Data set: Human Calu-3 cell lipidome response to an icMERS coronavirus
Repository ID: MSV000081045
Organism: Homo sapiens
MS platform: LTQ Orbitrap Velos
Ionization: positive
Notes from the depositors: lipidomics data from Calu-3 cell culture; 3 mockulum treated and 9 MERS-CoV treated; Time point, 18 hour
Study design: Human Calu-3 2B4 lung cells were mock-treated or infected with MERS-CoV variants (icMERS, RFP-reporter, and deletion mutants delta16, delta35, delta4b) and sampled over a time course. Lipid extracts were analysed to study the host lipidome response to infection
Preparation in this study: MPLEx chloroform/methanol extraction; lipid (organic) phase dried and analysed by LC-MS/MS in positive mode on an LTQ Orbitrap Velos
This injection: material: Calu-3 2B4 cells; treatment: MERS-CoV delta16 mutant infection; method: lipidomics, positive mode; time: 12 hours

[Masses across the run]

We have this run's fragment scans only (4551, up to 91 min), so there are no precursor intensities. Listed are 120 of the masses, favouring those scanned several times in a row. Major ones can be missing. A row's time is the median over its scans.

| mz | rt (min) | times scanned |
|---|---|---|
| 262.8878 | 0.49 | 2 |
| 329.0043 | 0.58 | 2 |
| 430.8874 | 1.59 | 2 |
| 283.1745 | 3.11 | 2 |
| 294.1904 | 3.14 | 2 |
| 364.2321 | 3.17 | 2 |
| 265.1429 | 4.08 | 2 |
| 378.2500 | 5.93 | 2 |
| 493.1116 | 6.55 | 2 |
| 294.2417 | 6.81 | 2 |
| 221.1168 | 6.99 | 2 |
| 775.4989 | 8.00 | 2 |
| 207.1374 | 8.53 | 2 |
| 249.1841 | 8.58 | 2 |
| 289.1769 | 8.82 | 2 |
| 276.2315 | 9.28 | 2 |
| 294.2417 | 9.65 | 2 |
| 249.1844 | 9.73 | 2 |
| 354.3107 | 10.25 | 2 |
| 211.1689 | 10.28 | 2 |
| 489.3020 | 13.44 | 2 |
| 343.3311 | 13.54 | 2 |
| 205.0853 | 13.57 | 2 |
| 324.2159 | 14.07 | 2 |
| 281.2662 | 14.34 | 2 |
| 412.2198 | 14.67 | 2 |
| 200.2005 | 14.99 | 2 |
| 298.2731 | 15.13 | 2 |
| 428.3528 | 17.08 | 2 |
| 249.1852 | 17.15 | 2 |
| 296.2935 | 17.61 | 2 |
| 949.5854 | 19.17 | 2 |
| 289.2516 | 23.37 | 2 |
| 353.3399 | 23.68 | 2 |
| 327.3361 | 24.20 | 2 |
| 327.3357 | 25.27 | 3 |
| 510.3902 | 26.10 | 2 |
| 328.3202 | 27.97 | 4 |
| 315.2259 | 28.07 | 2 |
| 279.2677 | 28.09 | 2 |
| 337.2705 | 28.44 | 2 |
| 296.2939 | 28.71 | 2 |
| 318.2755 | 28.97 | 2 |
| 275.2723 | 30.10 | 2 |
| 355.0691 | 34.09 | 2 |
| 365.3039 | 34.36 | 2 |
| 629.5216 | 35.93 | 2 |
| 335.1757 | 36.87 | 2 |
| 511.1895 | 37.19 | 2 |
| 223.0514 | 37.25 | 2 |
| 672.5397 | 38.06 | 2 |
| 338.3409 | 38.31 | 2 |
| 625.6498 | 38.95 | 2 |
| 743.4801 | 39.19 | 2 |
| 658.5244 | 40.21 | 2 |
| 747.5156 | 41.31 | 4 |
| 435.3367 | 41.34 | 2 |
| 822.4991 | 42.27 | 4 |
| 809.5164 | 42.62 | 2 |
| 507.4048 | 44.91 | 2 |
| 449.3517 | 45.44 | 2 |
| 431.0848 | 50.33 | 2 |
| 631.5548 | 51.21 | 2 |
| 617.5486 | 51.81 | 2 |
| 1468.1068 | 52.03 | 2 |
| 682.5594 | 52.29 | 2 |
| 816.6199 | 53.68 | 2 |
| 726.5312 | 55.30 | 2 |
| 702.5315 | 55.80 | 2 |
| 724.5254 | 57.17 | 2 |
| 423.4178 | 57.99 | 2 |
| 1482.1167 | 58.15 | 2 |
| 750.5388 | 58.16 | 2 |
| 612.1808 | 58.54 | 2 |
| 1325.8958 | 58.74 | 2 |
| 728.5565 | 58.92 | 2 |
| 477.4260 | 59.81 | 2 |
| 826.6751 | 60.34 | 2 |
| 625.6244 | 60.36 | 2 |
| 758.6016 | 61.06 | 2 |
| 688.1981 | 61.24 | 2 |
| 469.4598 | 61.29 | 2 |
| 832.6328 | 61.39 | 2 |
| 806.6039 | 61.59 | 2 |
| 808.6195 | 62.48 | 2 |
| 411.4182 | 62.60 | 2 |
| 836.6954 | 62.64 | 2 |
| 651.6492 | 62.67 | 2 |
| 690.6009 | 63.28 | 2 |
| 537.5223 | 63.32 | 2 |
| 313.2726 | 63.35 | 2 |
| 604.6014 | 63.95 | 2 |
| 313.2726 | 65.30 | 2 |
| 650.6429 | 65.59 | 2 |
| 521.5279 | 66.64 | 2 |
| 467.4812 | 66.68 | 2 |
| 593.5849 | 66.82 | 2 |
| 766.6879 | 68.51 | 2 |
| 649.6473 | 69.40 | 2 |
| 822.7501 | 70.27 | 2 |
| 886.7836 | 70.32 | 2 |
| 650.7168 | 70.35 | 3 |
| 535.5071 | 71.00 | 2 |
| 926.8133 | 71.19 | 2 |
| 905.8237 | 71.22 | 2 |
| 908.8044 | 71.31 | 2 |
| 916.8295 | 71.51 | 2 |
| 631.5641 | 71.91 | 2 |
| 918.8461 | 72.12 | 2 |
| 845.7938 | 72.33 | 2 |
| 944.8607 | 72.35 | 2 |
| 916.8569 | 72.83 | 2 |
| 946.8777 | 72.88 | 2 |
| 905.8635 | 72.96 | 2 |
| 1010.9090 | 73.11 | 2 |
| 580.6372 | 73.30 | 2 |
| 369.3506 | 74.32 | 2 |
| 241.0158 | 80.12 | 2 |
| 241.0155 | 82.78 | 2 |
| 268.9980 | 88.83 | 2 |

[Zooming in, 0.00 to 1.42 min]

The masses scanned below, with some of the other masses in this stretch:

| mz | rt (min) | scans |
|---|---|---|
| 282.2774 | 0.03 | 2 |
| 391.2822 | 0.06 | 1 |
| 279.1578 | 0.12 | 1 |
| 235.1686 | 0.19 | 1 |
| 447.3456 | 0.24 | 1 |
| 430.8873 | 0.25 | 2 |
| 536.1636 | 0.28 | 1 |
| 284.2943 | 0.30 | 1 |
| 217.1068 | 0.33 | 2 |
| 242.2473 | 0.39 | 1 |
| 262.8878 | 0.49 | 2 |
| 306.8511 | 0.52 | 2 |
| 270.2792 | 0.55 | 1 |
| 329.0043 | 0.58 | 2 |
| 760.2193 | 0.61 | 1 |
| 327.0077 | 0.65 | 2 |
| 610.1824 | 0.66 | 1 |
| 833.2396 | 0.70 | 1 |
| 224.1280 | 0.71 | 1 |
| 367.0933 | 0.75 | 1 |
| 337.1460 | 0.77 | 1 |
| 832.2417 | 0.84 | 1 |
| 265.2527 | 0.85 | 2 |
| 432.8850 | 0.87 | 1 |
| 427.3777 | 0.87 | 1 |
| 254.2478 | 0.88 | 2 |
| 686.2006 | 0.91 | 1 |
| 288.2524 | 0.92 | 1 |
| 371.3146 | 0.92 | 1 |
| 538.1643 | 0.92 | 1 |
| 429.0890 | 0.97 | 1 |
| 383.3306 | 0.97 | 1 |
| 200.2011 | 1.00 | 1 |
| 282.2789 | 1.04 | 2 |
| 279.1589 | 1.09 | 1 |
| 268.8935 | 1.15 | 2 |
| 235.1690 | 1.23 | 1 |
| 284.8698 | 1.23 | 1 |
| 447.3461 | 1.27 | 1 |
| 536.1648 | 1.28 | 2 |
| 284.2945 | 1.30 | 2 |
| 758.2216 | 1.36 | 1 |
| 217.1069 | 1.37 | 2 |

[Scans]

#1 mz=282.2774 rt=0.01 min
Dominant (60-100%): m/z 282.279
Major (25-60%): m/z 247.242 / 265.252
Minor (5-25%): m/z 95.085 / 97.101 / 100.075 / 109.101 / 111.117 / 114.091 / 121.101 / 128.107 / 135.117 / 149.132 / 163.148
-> Mass differences fit NH3 to 265.252, H2O + NH3 to 247.242. Fragment formulas: 265.252 C18H33O+, 247.242 C18H31+, 97.101 C7H13+. A weak lead: FA 18:1 amide, C18H35NO, [M+H]+. Confidence 0.61.

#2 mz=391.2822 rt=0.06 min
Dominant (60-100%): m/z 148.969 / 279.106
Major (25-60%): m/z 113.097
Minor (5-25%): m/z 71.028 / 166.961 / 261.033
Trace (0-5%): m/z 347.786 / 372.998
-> Best ion formula, uncertain: C24H39O4+. A better scan would help confirm this. Some main peaks are unassigned, so the spectrum may be mixed.

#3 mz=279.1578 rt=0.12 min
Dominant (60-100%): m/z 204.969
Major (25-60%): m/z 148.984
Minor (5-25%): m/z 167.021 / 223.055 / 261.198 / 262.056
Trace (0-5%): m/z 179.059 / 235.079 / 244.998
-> Ion formula C16H23O4+; adduct and structure open. A better scan would help confirm this. Some main peaks are unassigned, so the spectrum may be mixed.

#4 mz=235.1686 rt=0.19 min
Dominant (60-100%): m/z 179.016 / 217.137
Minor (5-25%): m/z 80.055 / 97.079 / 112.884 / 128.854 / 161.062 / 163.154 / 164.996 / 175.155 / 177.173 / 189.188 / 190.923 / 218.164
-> Best ion formula, uncertain: C15H23O2+. Some main peaks are unassigned, so the spectrum may be mixed.

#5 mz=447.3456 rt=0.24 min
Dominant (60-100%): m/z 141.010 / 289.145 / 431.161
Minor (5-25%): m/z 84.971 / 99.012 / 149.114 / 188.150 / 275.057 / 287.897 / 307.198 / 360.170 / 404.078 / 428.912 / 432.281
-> Best ion formula, uncertain: C28H47O4+. A better scan would help confirm this. Some main peaks are unassigned, so the spectrum may be mixed.

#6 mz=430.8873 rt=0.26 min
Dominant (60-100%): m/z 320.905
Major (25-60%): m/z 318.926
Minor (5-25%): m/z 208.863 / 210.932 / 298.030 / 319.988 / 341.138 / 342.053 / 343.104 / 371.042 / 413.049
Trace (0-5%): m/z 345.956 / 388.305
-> Likely inorganic or metal-containing ion. A better scan would help confirm this. Confidence 0.78.

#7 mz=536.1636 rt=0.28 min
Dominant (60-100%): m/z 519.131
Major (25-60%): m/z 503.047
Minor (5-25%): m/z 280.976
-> Likely siloxane background ion. A better scan would help confirm this. Confidence 0.93.

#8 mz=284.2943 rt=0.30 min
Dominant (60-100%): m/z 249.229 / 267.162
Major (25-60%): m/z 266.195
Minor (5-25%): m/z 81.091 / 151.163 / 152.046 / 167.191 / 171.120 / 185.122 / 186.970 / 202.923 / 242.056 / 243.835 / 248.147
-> Best ion formula, uncertain: C18H38NO+.

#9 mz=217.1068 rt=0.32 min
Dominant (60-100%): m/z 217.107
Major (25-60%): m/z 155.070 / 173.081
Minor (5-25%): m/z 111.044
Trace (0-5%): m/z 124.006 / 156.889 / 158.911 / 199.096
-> Assigned ions: 199.096 C10H15O4+, 173.081 C8H13O4+, 155.070 C8H11O3+, 111.044 C6H7O2+. Level 4: C10H16O5 | [M+H]+.

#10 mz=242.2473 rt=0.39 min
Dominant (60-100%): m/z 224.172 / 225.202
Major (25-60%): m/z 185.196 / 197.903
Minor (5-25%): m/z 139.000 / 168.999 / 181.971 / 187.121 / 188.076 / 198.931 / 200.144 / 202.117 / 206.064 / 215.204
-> Best ion formula, uncertain: C15H32NO+. A better scan would help confirm this.

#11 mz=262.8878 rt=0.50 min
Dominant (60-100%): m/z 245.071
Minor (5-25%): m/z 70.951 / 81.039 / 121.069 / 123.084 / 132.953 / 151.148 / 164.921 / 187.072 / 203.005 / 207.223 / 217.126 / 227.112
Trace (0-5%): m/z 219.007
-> Likely inorganic or metal-containing ion. A better scan would help confirm this. Confidence 0.78.

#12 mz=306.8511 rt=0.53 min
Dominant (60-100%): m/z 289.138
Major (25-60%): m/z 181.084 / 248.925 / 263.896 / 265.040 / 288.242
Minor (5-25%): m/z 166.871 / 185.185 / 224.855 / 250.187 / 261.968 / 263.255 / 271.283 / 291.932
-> Likely inorganic or metal-containing ion. A better scan would help confirm this. Confidence 0.78.

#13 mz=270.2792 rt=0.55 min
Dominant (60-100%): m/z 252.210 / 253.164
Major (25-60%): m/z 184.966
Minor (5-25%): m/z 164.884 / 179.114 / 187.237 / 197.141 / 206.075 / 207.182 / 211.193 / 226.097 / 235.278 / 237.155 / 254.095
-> Best ion formula, uncertain: C17H36NO+. A better scan would help confirm this.

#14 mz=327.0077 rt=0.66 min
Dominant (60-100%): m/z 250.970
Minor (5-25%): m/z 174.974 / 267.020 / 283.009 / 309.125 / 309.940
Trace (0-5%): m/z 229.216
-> Best ion formula, uncertain: C9H19Cl3O4P+. A better scan would help confirm this. Some main peaks are unassigned, so the spectrum may be mixed.

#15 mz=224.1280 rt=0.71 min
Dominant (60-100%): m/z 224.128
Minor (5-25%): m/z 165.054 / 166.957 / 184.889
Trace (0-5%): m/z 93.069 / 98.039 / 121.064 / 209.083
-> Mass differences fit C3H9N to 165.054. Best ion formula, uncertain: C12H18NO3+. This spectrum alone may not be enough to confirm it. Confidence 0.73.

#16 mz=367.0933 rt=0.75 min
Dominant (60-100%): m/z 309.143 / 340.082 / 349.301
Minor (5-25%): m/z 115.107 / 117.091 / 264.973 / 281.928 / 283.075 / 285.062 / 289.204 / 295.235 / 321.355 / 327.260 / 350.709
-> Mass differences fit HCN to 340.082. Low-mass fragments fit 117.091 C6H13O2+. Formula: undetermined. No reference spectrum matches.

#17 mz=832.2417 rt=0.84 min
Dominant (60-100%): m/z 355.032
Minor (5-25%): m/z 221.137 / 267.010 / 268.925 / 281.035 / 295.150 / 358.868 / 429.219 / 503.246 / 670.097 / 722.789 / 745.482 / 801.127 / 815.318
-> Likely siloxane background ion. A better scan would help confirm this. Confidence 0.83.

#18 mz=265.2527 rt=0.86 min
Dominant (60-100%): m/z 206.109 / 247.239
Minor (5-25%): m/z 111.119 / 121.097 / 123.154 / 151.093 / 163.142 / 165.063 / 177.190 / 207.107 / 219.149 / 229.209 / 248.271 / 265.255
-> Ion formula C18H33O+; adduct and structure open. A better scan would help confirm this. Some main peaks are unassigned, so the spectrum may be mixed.

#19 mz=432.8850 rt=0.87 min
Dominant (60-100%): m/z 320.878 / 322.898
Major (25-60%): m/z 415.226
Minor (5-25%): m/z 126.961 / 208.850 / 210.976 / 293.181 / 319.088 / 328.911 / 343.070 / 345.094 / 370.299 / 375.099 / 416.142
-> Likely inorganic or metal-containing ion. A better scan would help confirm this. Confidence 0.62.

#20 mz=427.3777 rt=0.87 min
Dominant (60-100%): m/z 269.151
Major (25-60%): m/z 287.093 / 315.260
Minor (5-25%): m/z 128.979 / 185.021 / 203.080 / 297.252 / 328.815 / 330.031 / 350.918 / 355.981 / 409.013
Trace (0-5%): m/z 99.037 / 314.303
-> Best ion formula, uncertain: C26H51O4+. A better scan would help confirm this. Some main peaks are unassigned, so the spectrum may be mixed.

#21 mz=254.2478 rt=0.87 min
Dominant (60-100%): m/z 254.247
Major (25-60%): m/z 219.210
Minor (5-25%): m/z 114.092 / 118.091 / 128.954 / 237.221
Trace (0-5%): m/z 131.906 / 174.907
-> Fragment formulas: 237.221 C16H29O+, 219.210 C16H27+, 114.092 C6H12NO+. Ion formula C16H32NO+; adduct and structure open. Confidence 0.97.

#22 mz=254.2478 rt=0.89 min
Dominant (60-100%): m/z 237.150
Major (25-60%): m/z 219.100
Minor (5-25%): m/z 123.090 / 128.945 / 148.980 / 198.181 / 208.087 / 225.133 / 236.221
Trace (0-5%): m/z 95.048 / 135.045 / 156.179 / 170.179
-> Ion formula C16H32NO+; adduct and structure open. A better scan would help confirm this. Some main peaks are unassigned, so the spectrum may be mixed.

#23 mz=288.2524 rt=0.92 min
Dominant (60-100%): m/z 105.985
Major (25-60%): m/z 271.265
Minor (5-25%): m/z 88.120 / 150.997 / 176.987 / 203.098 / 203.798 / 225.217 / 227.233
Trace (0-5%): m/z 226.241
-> Best ion formula, uncertain: C16H34NO3+. Some main peaks are unassigned, so the spectrum may be mixed.

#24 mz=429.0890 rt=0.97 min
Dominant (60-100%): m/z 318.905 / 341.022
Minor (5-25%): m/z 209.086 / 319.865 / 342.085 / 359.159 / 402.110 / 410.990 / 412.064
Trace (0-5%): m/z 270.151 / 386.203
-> Likely siloxane background ion. A better scan would help confirm this. Confidence 0.90.

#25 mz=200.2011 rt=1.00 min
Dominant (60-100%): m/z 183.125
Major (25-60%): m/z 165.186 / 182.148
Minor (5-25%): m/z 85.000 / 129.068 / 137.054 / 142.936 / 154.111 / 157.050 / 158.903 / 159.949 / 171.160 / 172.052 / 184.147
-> Best ion formula, uncertain: C12H26NO+. A better scan would help confirm this. Some main peaks are unassigned, so the spectrum may be mixed.

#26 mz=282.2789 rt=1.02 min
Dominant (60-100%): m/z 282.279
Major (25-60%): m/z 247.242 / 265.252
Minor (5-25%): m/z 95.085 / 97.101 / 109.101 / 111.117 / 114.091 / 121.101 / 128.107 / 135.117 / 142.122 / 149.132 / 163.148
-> Mass differences fit NH3 to 265.252, H2O + NH3 to 247.242. Assigned product ions: 265.252 C18H33O+, 247.242 C18H31+, 97.101 C7H13+. A weak lead: FA 18:1 amide, C18H35NO, [M+H]+. Confidence 0.61.

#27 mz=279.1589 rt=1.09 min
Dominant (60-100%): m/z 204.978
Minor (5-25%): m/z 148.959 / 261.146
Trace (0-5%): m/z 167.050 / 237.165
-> Best ion formula, uncertain: C16H23O4+. A better scan would help confirm this. Some main peaks are unassigned, so the spectrum may be mixed.

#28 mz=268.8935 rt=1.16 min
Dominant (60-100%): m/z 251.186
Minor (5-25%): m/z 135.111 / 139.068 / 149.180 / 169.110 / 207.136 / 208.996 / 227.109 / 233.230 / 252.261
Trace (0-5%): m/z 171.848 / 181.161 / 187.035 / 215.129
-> Likely inorganic or metal-containing ion. A better scan would help confirm this. Confidence 0.78.

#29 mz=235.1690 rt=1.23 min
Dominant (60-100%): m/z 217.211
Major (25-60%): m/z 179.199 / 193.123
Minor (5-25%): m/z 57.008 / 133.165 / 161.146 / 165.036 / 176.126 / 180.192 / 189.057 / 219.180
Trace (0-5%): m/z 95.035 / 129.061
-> Mass differences fit C3H6 to 193.123. Best ion formula, uncertain: C15H23O2+. A better scan would help confirm this.

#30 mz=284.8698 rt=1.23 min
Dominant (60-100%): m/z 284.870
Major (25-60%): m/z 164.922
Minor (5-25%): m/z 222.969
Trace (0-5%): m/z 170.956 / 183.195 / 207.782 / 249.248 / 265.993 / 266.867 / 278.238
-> Likely inorganic or metal-containing ion. Confidence 0.80.

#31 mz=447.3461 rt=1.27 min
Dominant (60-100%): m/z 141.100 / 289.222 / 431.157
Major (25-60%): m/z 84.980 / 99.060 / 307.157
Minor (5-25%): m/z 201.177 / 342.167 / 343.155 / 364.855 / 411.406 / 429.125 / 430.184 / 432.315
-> Best ion formula, uncertain: C28H47O4+. A better scan would help confirm this. Some main peaks are unassigned, so the spectrum may be mixed.

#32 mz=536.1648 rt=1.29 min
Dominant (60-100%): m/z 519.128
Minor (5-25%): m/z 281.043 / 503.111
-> Likely siloxane background ion. A better scan would help confirm this. Confidence 0.93.

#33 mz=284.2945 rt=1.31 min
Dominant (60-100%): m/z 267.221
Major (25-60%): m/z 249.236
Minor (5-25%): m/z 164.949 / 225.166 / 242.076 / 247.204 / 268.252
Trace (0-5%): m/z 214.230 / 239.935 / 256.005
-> Best ion formula, uncertain: C18H38NO+.

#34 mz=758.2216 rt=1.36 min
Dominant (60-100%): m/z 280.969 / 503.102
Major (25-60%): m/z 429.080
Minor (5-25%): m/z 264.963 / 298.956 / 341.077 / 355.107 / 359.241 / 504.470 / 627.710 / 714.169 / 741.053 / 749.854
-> Likely siloxane background ion. A better scan would help confirm this. Confidence 0.93.

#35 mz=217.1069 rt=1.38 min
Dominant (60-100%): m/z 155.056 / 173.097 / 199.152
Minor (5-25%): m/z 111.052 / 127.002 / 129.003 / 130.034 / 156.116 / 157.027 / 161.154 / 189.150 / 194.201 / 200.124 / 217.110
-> Formula: undetermined. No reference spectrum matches.

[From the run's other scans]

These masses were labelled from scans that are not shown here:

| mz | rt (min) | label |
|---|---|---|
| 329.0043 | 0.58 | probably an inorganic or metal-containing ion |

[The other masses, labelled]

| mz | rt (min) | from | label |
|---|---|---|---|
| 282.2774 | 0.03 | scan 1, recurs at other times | tentatively FA 18:1 amide, C18H35NO [M+H]+, usually a lab contaminant (perhaps background, or a peak's tail) |
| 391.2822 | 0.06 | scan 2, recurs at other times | tentatively C24H39O4+ (the spectrum may be mixed) (perhaps background, or a peak's tail) |
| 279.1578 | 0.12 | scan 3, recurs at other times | probably C16H23O4+ (the spectrum may be mixed) (perhaps background, or a peak's tail) |
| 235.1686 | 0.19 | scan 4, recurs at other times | tentatively C15H23O2+ (the spectrum may be mixed) (perhaps background, or a peak's tail) |
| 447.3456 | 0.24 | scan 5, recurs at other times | tentatively C28H47O4+ (the spectrum may be mixed) (perhaps background, or a peak's tail) |
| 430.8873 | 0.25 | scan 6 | probably an inorganic or metal-containing ion |
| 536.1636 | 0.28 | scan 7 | probably a siloxane background ion |
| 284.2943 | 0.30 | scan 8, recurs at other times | tentatively C18H38NO+ (perhaps background, or a peak's tail) |
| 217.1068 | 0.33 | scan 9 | probably C10H16O5 [M+H]+ |
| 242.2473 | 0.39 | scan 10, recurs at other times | tentatively C15H32NO+ (perhaps background, or a peak's tail) |
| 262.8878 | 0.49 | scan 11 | probably an inorganic or metal-containing ion |
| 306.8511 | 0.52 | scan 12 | probably an inorganic or metal-containing ion |
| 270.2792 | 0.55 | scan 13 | tentatively C17H36NO+ |
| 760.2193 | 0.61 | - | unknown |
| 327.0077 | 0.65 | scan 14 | tentatively C9H19Cl3O4P+ (the spectrum may be mixed) |
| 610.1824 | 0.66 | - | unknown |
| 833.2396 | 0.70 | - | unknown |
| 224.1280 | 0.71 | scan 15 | tentatively C12H18NO3+ |
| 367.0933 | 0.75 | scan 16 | unknown |
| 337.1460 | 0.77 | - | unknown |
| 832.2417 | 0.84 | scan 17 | probably a siloxane background ion |
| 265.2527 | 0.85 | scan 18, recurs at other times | probably C18H33O+ (the spectrum may be mixed) (perhaps background, or a peak's tail) |
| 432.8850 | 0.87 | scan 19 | probably an inorganic or metal-containing ion |
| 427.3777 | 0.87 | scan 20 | tentatively C26H51O4+ (the spectrum may be mixed) |
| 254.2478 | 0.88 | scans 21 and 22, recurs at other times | C16H32NO+ (perhaps background, or a peak's tail) |
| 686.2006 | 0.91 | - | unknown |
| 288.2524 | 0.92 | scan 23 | tentatively C16H34NO3+ (the spectrum may be mixed) |
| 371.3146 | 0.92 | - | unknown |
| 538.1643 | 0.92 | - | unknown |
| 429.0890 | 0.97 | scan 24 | probably a siloxane background ion |
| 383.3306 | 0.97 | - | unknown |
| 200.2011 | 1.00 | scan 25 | tentatively C12H26NO+ (the spectrum may be mixed) |
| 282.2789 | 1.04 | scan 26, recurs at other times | tentatively FA 18:1 amide, C18H35NO [M+H]+, usually a lab contaminant (perhaps background, or a peak's tail) |
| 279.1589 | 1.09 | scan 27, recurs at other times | tentatively C16H23O4+ (the spectrum may be mixed) (perhaps background, or a peak's tail) |
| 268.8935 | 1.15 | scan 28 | probably an inorganic or metal-containing ion |
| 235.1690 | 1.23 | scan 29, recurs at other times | tentatively C15H23O2+ (perhaps background, or a peak's tail) |
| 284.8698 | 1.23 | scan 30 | probably an inorganic or metal-containing ion |
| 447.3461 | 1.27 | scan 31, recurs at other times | tentatively C28H47O4+ (the spectrum may be mixed) (perhaps background, or a peak's tail) |
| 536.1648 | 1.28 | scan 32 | probably a siloxane background ion |
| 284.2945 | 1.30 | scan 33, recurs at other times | tentatively C18H38NO+ (perhaps background, or a peak's tail) |
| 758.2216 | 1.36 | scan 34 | probably a siloxane background ion |
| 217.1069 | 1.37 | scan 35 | unknown |